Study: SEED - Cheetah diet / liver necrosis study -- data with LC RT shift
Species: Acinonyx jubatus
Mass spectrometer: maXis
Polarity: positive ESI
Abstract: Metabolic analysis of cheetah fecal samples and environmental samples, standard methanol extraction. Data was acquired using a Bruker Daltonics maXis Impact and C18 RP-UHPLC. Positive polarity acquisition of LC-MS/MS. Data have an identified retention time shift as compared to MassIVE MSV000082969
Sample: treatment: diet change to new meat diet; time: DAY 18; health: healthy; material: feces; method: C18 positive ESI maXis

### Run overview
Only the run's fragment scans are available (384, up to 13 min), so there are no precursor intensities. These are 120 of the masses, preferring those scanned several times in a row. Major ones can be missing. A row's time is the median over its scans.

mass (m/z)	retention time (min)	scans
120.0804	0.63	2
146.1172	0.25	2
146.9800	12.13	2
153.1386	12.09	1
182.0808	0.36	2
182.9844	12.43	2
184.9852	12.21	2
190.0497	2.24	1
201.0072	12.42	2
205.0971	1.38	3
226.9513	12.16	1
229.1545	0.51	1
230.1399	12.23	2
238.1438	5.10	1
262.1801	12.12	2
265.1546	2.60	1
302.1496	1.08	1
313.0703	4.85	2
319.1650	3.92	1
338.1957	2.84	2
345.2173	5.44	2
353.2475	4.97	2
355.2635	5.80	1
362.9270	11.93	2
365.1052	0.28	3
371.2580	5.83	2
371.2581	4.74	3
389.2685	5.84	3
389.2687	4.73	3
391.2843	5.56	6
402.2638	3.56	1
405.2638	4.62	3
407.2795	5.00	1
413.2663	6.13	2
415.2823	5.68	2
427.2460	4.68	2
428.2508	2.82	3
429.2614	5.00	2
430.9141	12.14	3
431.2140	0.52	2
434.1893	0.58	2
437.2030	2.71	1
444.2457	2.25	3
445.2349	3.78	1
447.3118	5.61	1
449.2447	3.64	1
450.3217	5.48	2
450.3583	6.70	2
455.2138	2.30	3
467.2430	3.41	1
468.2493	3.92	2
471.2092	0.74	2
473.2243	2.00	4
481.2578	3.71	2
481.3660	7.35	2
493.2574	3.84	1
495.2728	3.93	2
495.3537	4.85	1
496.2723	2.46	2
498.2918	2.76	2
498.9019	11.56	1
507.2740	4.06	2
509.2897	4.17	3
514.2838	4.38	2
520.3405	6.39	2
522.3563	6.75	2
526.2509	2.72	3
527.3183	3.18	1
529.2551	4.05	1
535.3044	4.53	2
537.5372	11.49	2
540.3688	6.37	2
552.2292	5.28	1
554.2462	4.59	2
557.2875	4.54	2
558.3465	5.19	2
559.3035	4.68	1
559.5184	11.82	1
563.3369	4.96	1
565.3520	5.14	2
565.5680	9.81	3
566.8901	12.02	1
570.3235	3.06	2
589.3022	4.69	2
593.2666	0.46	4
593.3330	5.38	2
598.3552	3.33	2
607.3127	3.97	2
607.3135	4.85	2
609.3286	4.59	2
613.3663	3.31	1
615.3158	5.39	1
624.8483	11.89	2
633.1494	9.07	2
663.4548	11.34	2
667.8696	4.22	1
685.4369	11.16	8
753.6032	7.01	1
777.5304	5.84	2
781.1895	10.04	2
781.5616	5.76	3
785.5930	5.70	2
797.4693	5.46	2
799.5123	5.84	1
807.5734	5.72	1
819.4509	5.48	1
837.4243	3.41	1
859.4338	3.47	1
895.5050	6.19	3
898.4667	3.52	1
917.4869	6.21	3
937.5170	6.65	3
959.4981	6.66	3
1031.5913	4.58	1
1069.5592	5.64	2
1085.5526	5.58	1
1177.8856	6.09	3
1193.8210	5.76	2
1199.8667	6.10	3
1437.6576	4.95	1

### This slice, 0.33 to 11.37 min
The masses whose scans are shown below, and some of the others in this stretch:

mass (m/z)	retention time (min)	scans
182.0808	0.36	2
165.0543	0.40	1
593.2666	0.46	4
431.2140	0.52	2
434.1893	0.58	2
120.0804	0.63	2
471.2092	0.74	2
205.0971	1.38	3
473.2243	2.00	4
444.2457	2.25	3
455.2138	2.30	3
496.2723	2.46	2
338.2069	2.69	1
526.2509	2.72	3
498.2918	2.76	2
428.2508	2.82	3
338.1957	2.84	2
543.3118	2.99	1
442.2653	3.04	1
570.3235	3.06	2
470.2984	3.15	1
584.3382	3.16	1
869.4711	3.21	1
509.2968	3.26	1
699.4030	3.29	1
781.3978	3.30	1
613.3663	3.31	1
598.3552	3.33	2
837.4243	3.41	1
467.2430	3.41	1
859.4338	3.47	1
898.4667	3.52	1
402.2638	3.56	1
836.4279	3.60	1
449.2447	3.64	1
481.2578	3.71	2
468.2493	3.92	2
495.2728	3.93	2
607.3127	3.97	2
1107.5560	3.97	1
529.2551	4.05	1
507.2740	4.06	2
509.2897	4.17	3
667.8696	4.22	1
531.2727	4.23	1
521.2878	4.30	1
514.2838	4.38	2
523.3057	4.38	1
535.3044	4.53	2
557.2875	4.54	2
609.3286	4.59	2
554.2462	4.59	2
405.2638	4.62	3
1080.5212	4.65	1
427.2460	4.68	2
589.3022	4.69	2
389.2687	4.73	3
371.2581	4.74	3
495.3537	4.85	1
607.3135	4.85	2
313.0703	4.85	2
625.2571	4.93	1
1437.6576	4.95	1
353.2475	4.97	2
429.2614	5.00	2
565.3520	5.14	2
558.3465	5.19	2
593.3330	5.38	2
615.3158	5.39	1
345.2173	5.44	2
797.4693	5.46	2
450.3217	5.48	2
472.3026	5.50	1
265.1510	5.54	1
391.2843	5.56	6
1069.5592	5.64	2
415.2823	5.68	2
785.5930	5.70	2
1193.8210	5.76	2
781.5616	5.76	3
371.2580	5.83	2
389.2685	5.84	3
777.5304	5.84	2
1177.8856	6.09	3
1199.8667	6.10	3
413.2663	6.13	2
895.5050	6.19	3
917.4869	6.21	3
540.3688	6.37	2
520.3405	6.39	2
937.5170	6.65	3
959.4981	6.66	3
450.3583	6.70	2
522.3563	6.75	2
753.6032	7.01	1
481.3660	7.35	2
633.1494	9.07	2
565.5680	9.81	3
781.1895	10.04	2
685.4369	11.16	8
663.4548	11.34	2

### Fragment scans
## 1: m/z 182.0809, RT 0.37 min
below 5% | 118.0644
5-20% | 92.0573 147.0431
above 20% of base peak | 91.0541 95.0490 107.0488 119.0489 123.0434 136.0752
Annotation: [M+H]+, C9H11NO3, NC(Cc1ccc(O)cc1)C(=O)O, Tyrosine [level 2]. (Carboxylic acids and derivatives).
Fragment ions:
91.0541 = C7H7+ benzyl/tropylium
95.0490 = C6H7O+ from *c1ccc(O)cc1
107.0488 = C7H7O+ hydroxybenzyl
118.0644 = C8H8N+
119.0489 = C8H7O+
123.0434 = C7H7O2+
136.0752 = C8H10NO+ tyrosine immonium
147.0431 = C9H7O2+

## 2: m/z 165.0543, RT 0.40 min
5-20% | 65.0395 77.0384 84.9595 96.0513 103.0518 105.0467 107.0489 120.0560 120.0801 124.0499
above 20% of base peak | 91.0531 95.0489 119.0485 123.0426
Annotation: Appears at about the same time as scan 1, and the two masses fit one molecule, C9H11NO3, as [M+H]+ there and [M+H-NH3]+ here. That would make the ion C9H9O3+.
Fragment ions:
77.0384 = C6H5+
91.0531 = C7H7+
95.0489 = C6H7O+
107.0489 = C7H7O+
119.0485 = C8H7O+
120.0560 = C8H8O+•

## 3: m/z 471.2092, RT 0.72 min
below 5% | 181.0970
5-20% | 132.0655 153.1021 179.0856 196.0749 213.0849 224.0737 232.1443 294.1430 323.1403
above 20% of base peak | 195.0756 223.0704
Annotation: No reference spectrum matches. No formula scored well. By mass alone: 153.1021 C8H13N2O+, 132.0655 C5H10NO3+.

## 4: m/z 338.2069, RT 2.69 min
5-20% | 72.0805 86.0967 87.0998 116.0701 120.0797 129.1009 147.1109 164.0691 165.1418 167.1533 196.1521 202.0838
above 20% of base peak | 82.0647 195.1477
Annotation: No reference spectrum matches. No formula scored well. By mass alone: 167.1533 C10H19N2+, 116.0701 C5H10NO2+, 86.0967 C5H12N+, 82.0647 C5H8N+, 72.0805 C4H10N+.

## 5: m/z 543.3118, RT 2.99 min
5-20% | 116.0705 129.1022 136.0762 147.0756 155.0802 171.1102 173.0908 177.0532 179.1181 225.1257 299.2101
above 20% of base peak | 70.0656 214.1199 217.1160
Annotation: Best ion formula, uncertain: C24H43N6O8+. A better scan would help confirm this. (p = 0.67).
Fragment ions:
70.0656 = C4H8N+
116.0705 = C5H10NO2+
129.1022 = C6H13N2O+
136.0762 = C8H10NO+
147.0756 = C5H11N2O3+
155.0802 = C5H9N5O+•
177.0532 = C8H7N3O2+•
179.1181 = C10H15N2O+
225.1257 = C14H15N3+•

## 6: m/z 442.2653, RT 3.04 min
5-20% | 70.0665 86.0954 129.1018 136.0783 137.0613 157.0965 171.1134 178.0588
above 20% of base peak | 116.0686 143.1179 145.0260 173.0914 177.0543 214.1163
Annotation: Likely formula C20H35N5O6 ([M+H]+, ion C20H36N5O6+). (p = 0.85). Likely class: Polypeptides. A better scan would help confirm this.
Fragment ions:
86.0954 = C5H12N+
129.1018 = C6H13N2O+
143.1179 = C7H15N2O+
157.0965 = C7H13N2O2+
171.1134 = C8H15N2O2+
173.0914 = C7H13N2O3+
177.0543 = C10H9O3+

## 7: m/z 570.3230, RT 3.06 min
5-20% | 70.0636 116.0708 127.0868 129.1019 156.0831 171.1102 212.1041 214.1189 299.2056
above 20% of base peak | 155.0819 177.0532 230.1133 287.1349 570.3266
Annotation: Likely formula C25H43N7O8 ([M+H]+, ion C25H44N7O8+). (p = 0.88). Likely class: Polypeptides.
Fragment ions:
116.0708 = C5H10NO2+
127.0868 = C6H11N2O+
129.1019 = C6H13N2O+
155.0819 = C7H11N2O2+
177.0532 = C8H7N3O2+•
212.1041 = C11H16O4+•
214.1189 = C9H16N3O3+
230.1133 = C9H16N3O4+
287.1349 = C11H19N4O5+
299.2056 = C12H25N7O2+•
570.3266 = C25H44N7O8+ precursor

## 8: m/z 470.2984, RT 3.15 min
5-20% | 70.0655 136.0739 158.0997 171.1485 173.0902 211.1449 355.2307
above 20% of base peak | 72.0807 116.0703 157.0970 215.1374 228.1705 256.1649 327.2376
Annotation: Best ion formula, uncertain: C22H40N5O6+. (p = 0.56).
Ranked candidates for C22H39N5O6 [M+H]+:
CC(=O)NCC(=O)NC(CCCCN(C)C)C(=O)NC(C(=O)N1CCCC1C(=O)O)C(C)C (in silico), p=0.10
other, p=0.90
Fragment ions:
70.0655 = C4H8N+
72.0807 = C4H10N+
116.0703 = C5H10NO2+
136.0739 = C6H8N4+•
157.0970 = C7H13N2O2+
171.1485 = C9H19N2O+
228.1705 = C11H22N3O2+
256.1649 = C12H22N3O3+
327.2376 = C16H31N4O3+

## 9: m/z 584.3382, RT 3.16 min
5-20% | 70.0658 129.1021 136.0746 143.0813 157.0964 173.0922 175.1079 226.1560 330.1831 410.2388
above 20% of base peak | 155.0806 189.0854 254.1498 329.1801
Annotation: Likely formula C26H45N7O8 ([M+H]+, ion C26H46N7O8+). (p = 0.86). Likely class: Polypeptides.
Ranked candidates for C26H45N7O8 [M+H]+:
CC(C)C(NC(=O)CNC(=O)C1CCCN1C(=O)C(NC(=O)C(NC(=O)CN)C(C)C)C(C)C)C(=O)NCC(=O)O (in silico), p=0.15
other, p=0.85
Fragment ions:
70.0658 = C4H8N+
129.1021 = C6H13N2O+
136.0746 = C8H10NO+
143.0813 = C6H11N2O2+
155.0806 = C7H11N2O2+
157.0964 = C7H13N2O2+
173.0922 = C7H13N2O3+
175.1079 = C7H15N2O3+
254.1498 = C12H20N3O3+
410.2388 = C19H32N5O5+

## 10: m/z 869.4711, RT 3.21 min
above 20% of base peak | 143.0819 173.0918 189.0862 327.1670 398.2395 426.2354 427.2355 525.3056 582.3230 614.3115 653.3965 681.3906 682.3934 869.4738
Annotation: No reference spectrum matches. No formula scored well. By mass alone: 173.0918 C7H13N2O3+.

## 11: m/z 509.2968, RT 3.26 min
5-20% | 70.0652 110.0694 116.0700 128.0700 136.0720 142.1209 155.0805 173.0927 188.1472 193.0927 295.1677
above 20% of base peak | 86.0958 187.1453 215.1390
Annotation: Likely formula C25H40N4O7 ([M+H]+, ion C25H41N4O7+).

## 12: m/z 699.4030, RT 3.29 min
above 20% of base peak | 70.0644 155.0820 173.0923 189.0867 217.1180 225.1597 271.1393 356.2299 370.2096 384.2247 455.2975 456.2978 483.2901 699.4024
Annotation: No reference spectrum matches. No formula scored well. By mass alone: 70.0644 C4H8N+.

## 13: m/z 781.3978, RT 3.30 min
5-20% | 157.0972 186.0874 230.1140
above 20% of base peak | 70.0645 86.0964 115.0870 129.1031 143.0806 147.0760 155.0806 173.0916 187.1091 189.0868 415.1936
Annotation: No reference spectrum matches. No formula scored well. By mass alone: 173.0916 C7H13N2O3+, 157.0972 C7H13N2O2+, 147.0760 C5H11N2O3+, 143.0806 C6H11N2O2+, 115.0870 C5H11N2O+, 86.0964 C5H12N+, 70.0645 C4H8N+.

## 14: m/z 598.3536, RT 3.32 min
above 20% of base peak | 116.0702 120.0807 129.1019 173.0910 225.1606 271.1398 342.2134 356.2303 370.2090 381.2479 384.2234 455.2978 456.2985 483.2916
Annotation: Likely formula C27H47N7O8 ([M+H]+, ion C27H48N7O8+). (p = 0.80). Likely class: Polypeptides.
Fragment ions:
116.0702 = C5H10NO2+
120.0807 = C8H10N+
129.1019 = C6H13N2O+
173.0910 = C7H13N2O3+
271.1398 = C11H19N4O4+
342.2134 = C15H28N5O4+
384.2234 = C17H30N5O5+
483.2916 = C22H39N6O6+

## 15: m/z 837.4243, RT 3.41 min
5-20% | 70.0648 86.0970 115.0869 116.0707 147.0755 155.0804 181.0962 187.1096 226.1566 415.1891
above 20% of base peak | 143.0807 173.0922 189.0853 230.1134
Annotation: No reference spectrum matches. No formula scored well. By mass alone: 173.0922 C7H13N2O3+, 143.0807 C6H11N2O2+, 116.0707 C5H10NO2+, 115.0869 C5H11N2O+, 70.0648 C4H8N+.

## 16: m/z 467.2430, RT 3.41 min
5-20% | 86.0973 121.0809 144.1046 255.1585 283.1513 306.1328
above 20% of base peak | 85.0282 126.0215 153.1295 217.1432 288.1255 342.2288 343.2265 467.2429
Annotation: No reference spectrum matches. No formula scored well. By mass alone: 85.0282 C4H5O2+.

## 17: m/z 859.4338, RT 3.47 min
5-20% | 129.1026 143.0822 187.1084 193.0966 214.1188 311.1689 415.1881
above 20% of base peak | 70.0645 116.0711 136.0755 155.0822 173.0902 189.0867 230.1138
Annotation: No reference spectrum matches. No formula scored well. By mass alone: 136.0755 C8H10NO+, 70.0645 C4H8N+.

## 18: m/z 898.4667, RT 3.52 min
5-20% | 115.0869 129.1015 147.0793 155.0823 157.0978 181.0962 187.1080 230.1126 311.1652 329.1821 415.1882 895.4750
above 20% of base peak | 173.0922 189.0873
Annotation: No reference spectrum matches. No formula scored well. By mass alone: 173.0922 C7H13N2O3+, 115.0869 C5H11N2O+.

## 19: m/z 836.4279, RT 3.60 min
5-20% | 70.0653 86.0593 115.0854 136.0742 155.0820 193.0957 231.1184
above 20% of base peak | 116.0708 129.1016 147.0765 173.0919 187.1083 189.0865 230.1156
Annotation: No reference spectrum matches. No formula scored well. By mass alone: 173.0919 C7H13N2O3+, 147.0765 C5H11N2O3+, 129.1016 C6H13N2O+, 116.0708 C5H10NO2+, 86.0593 C4H8NO+, 70.0653 C4H8N+.

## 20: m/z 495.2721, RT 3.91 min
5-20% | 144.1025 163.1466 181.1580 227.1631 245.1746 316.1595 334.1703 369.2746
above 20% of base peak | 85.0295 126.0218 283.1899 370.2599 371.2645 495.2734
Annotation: Likely formula C22H42N2O8S ([M+H]+, ion C22H43N2O8S+).

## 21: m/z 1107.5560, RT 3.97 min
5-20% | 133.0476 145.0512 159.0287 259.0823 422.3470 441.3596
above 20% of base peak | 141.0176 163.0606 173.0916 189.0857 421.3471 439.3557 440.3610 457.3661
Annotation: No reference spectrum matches. No formula scored well. By mass alone: 173.0916 C7H13N2O3+, 159.0287 C6H7O5+.

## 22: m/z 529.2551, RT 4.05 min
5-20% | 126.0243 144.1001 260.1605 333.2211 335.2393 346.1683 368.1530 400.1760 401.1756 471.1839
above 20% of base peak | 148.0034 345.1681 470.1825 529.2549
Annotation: Best ion formula, uncertain: C23H42N2NaO8S+. (p = 0.65).
Fragment ions:
335.2393 = C21H35OS+
346.1683 = C16H28NO5S+
400.1760 = C17H31NNaO6S+
470.1825 = C20H33NNaO8S+
529.2549 = C23H42N2NaO8S+ precursor

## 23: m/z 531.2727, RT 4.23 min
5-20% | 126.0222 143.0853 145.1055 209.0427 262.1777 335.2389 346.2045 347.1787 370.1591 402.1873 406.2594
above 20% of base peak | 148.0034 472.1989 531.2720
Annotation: Likely formula C23H44N2O8S ([M+Na]+, ion C23H44N2NaO8S+). (p = 0.84).
Ranked candidates for C23H44N2O8S [M+Na]+:
C[N+](C)(C)CC(CC(=O)[O-])OC(=O)CCCCCCCCCCCCC(=O)NCCS(=O)(=O)O (in silico), p=0.20
other, p=0.80
Fragment ions:
126.0222 = C2H8NO3S+
143.0853 = C11H11+
262.1777 = C14H25NNaO2+
335.2389 = C21H35OS+
346.2045 = C17H32NO4S+
347.1787 = C13H28N2NaO7+
531.2720 = C23H44N2NaO8S+ precursor

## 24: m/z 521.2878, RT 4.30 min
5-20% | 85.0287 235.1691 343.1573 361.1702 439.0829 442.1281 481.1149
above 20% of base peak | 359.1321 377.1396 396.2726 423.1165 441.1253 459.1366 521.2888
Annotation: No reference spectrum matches. No formula scored well. By mass alone: 85.0287 C4H5O2+.

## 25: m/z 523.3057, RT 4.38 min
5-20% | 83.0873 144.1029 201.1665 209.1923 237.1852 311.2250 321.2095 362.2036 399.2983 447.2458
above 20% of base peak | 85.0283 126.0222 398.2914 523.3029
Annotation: Likely formula C24H46N2O8S ([M+H]+, ion C24H47N2O8S+). (p = 0.92).
Ranked candidates for C24H46N2O8S [M+H]+:
C[N+](C)(C)CC(CC(=O)[O-])OC(=O)CCCCCCCCCCCCCC(=O)NCCS(=O)(=O)O (in silico), p=0.22
other, p=0.78
Fragment ions:
85.0283 = C4H5O2+
126.0222 = C2H8NO3S+
201.1665 = C12H25S+
237.1852 = C15H25O2+
311.2250 = C21H29NO+•
321.2095 = C16H33O4S+
523.3029 = C24H47N2O8S+ precursor

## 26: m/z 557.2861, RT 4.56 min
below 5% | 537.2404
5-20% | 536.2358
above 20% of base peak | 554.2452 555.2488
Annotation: Best ion formula, uncertain: C25H46N2NaO8S+. This ion alone may not settle the call. Much of the strong signal is not assigned to this ion.

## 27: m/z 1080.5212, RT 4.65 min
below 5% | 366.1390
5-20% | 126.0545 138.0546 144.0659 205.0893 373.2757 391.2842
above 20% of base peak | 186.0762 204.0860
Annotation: Best ion formula, uncertain: C50H82NO24+. (p = 0.70). Likely class: Steroids and steroid derivatives.
Fragment ions:
126.0545 = C6H8NO2+
138.0546 = C7H8NO2+
144.0659 = C6H10NO3+
186.0762 = C8H12NO4+
204.0860 = C8H14NO5+
366.1390 = C14H24NO10+
391.2842 = C24H39O4+

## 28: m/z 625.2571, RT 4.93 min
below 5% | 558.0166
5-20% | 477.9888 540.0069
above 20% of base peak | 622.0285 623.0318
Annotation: Best ion formula, uncertain: C36H37N2O8+. Much of the strong signal is not assigned to this ion.

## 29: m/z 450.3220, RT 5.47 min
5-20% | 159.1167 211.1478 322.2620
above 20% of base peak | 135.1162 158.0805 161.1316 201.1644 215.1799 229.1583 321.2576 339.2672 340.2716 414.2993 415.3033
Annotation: C26H43NO5, seen as [M+H]+. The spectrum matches glycodeoxycholic acid, CC(CCC(=O)NCC(=O)O)C1CCC2C3CCC4CC(O)CCC4(C)C3CC(O)C12C (MSI level 2).
Fragment ions:
135.1162 = C10H15+
158.0805 = C7H12NO3+ from *C(C)CCC(=O)NCC(=O)O
159.1167 = C12H15+
161.1316 = C12H17+
201.1644 = C15H21+
211.1478 = C16H19+
215.1799 = C16H23+
229.1583 = C16H21O+
321.2576 = C24H33+
339.2672 = C24H35O+
414.2993 = C26H40NO3+

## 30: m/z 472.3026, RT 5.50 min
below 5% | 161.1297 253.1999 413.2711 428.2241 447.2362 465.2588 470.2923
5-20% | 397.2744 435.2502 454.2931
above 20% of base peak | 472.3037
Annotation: Elutes with scan 29, and the two masses fit one molecule, C26H43NO5, as [M+H]+ there and [M+Na]+ here. [M+Na]+ of C26H43NO5; a weak lead is glycodeoxycholic acid, CC(CCC(=O)NCC(=O)O)C1CCC2C3CCC4CC(O)CCC4(C)C3CC(O)C12C or something close to it.

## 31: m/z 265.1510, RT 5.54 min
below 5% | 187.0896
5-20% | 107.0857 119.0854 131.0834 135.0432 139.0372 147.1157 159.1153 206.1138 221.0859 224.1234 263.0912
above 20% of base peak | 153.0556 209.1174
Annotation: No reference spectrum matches. No formula scored well. By mass alone: 107.0857 C8H11+.

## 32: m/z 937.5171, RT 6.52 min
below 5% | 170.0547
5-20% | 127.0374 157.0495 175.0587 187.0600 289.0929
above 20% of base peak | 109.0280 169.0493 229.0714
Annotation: Ion formula C49H77O17+; adduct and structure open. (p = 0.99). Likely class: Prenol lipids.
Fragment ions:
109.0280 = C6H5O2+
157.0495 = C7H9O4+
169.0493 = C8H9O4+
187.0600 = C8H11O5+

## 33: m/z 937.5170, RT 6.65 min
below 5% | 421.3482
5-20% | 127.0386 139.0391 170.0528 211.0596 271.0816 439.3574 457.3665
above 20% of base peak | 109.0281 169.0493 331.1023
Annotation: Ion formula C49H77O17+; adduct and structure open. (p = 0.94). Likely class: Prenol lipids.
Fragment ions:
109.0281 = C6H5O2+
127.0386 = C6H7O3+
139.0391 = C7H7O3+
169.0493 = C8H9O4+
211.0596 = C10H11O5+
271.0816 = C12H15O7+
331.1023 = C14H19O9+
439.3574 = C30H47O2+
457.3665 = C30H49O3+

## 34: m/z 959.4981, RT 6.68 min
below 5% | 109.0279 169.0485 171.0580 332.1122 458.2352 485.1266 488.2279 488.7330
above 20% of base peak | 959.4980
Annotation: Likely formula C49H76O17 ([M+Na]+, ion C49H76NaO17+). This ion alone may not settle the call. (p = 0.91).
Fragment ions:
109.0279 = C6H5O2+
169.0485 = C8H9O4+
959.4980 = C49H76NaO17+ precursor

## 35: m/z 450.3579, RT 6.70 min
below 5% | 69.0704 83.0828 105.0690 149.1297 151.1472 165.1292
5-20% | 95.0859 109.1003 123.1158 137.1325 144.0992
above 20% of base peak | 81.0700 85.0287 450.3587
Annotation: Ion formula C27H48NO4+; adduct and structure open. (p = 1.00). Likely class: Prenol lipids.
Fragment ions:
69.0704 = C5H9+
81.0700 = C6H9+
85.0287 = C4H5O2+
95.0859 = C7H11+
105.0690 = C8H9+
109.1003 = C8H13+
123.1158 = C9H15+
137.1325 = C10H17+
151.1472 = C11H19+
450.3587 = C27H48NO4+ precursor

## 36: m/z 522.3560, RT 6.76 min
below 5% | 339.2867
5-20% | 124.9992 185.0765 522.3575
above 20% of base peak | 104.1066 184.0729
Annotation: Fragments are those of a lysophosphatidylcholine. Mass fits LPC 18:1, C26H52NO7P, as [M+H]+.
Fragment ions:
104.1066 = C5H14NO+
124.9992 = C2H6O4P+
184.0729 = C5H15NO4P+
522.3575 = C26H53NO7P+ precursor

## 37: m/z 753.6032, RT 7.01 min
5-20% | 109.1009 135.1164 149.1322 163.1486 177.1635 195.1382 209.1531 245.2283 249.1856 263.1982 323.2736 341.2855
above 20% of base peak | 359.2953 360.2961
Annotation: Ion formula C48H81O6+; adduct and structure open.

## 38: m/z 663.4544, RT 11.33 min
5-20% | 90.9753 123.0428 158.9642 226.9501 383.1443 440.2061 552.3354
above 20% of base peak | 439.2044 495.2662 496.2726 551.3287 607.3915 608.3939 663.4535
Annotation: Putatively Tris(2,4-di-tert-butylphenyl)phosphate (C42H63O4P, [M+H]+): c1(C(C)(C)C)ccc(OP(=O)(Oc2ccc(C(C)(C)C)cc2C(C)(C)C)Oc2ccc(C(C)(C)C)cc2C(C)(C)C)c(C(C)(C)C)c1.
Fragment ions:
495.2662 = C30H40O4P+
551.3287 = C34H48O4P+
552.3354 = C34H49O4P+•
607.3915 = C38H56O4P+
663.4535 = C42H64O4P+ precursor

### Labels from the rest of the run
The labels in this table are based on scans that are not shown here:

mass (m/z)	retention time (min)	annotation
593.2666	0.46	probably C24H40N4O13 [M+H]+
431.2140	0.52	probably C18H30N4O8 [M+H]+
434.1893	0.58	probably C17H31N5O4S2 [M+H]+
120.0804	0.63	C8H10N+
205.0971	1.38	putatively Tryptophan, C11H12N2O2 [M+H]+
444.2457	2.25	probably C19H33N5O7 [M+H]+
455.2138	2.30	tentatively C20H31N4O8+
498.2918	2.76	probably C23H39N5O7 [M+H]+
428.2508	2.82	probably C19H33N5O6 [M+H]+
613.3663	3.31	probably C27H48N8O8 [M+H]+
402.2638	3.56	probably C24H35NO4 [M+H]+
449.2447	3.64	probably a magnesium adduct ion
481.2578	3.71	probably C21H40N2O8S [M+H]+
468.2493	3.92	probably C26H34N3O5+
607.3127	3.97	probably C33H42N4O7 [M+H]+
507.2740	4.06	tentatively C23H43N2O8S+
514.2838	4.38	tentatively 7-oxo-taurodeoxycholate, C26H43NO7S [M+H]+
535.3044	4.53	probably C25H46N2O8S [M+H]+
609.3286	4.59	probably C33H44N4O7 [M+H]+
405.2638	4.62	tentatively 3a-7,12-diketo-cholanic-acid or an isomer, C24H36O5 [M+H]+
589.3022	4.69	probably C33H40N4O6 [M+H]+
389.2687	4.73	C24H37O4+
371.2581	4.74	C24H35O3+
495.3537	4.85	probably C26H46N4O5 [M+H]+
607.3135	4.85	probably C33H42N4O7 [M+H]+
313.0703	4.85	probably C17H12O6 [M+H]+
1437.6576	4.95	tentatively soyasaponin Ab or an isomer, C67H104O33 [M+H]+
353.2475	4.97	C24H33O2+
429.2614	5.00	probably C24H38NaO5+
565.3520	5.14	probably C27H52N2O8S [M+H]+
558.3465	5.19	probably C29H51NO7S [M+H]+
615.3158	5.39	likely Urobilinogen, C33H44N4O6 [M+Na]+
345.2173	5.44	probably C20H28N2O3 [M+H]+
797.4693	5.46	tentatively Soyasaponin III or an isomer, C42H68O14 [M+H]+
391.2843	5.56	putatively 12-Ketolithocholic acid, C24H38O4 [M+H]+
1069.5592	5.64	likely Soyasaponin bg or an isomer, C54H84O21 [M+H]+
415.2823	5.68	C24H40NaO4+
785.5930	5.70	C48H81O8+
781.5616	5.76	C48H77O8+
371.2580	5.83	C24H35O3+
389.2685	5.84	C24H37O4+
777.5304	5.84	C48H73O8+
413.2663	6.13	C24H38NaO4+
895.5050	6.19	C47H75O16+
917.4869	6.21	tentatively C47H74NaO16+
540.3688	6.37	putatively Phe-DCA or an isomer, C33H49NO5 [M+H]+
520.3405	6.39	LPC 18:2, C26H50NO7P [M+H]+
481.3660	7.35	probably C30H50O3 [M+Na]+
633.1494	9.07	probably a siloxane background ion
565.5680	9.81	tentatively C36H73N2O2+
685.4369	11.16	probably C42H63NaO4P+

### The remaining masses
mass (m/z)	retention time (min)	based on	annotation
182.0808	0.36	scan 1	putatively Tyrosine, C9H11NO3 [M+H]+
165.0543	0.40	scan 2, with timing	probably [M+H-NH3]+ of the molecule that gives 182.0808 (putatively Tyrosine)
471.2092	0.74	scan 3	unknown
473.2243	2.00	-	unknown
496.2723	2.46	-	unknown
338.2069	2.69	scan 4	unknown
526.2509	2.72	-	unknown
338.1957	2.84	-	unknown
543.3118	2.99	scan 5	tentatively C24H43N6O8+
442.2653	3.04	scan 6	probably C20H35N5O6 [M+H]+
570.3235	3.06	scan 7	probably C25H43N7O8 [M+H]+
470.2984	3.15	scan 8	tentatively C22H40N5O6+
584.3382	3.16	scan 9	probably C26H45N7O8 [M+H]+
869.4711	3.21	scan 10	unknown
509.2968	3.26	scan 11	probably C25H40N4O7 [M+H]+
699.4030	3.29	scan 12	unknown
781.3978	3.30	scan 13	unknown
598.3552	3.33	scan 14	probably C27H47N7O8 [M+H]+
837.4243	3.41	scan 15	unknown
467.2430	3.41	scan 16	unknown
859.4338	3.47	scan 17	unknown
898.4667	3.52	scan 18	unknown
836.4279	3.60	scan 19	unknown
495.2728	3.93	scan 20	probably C22H42N2O8S [M+H]+
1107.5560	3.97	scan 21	unknown
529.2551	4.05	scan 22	tentatively C23H42N2NaO8S+
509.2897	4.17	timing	probably [M+H]+ of the molecule that gives 531.2727 (C23H44N2O8S)
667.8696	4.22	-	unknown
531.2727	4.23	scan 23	probably C23H44N2O8S [M+Na]+
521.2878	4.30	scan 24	unknown
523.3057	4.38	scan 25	probably C24H46N2O8S [M+H]+
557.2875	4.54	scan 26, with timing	probably [M+Na]+ of the molecule that gives 535.3044 (C25H46N2O8S)
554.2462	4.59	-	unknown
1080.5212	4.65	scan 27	tentatively C50H82NO24+
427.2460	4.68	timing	probably [M+Na]+ of the molecule that gives 405.2638 (tentatively 3a-7,12-diketo-cholanic-acid or an isomer)
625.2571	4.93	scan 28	tentatively C36H37N2O8+ (the spectrum may be mixed)
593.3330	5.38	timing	probably [M+H]+ of the molecule that gives 615.3158 (likely Urobilinogen)
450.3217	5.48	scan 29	putatively glycodeoxycholic acid, C26H43NO5 [M+H]+
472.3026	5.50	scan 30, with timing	probably [M+Na]+ of the molecule that gives 450.3217 (putatively glycodeoxycholic acid)
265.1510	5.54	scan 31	unknown
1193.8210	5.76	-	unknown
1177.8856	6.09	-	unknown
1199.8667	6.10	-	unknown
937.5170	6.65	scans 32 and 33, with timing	probably [M+H]+ of the molecule that gives 959.4981 (C49H76O17)
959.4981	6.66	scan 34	probably C49H76O17 [M+Na]+
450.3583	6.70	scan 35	C27H48NO4+
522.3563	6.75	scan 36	LPC 18:1, C26H52NO7P [M+H]+
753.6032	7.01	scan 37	probably C48H81O6+
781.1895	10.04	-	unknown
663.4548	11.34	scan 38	putatively Tris(2,4-di-tert-butylphenyl)phosphate, C42H63O4P [M+H]+, usually a lab contaminant

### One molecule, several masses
- At 0.36 min, 2 masses probably come from one molecule, putatively Tyrosine (C9H11NO3): 182.0808 [M+H]+ and 165.0543 [M+H-NH3]+.
- At 4.23 min, 2 masses probably come from one molecule, C23H44N2O8S: 531.2727 [M+Na]+ and 509.2897 [M+H]+.
- At 4.53 min, 2 masses probably come from one molecule, C25H46N2O8S: 535.3044 [M+H]+ and 557.2875 [M+Na]+.
- At 4.62 min, 2 masses probably come from one molecule, tentatively 3a-7,12-diketo-cholanic-acid or an isomer (C24H36O5): 405.2638 [M+H]+ and 427.2460 [M+Na]+.
- At 5.39 min, 2 masses probably come from one molecule, likely Urobilinogen (C33H44N4O6): 615.3158 [M+Na]+ and 593.3330 [M+H]+.
- At 5.48 min, 2 masses probably come from one molecule, putatively glycodeoxycholic acid (C26H43NO5): 450.3217 [M+H]+ and 472.3026 [M+Na]+.
- At 6.66 min, 2 masses probably come from one molecule, C49H76O17: 959.4981 [M+Na]+ and 937.5170 [M+H]+.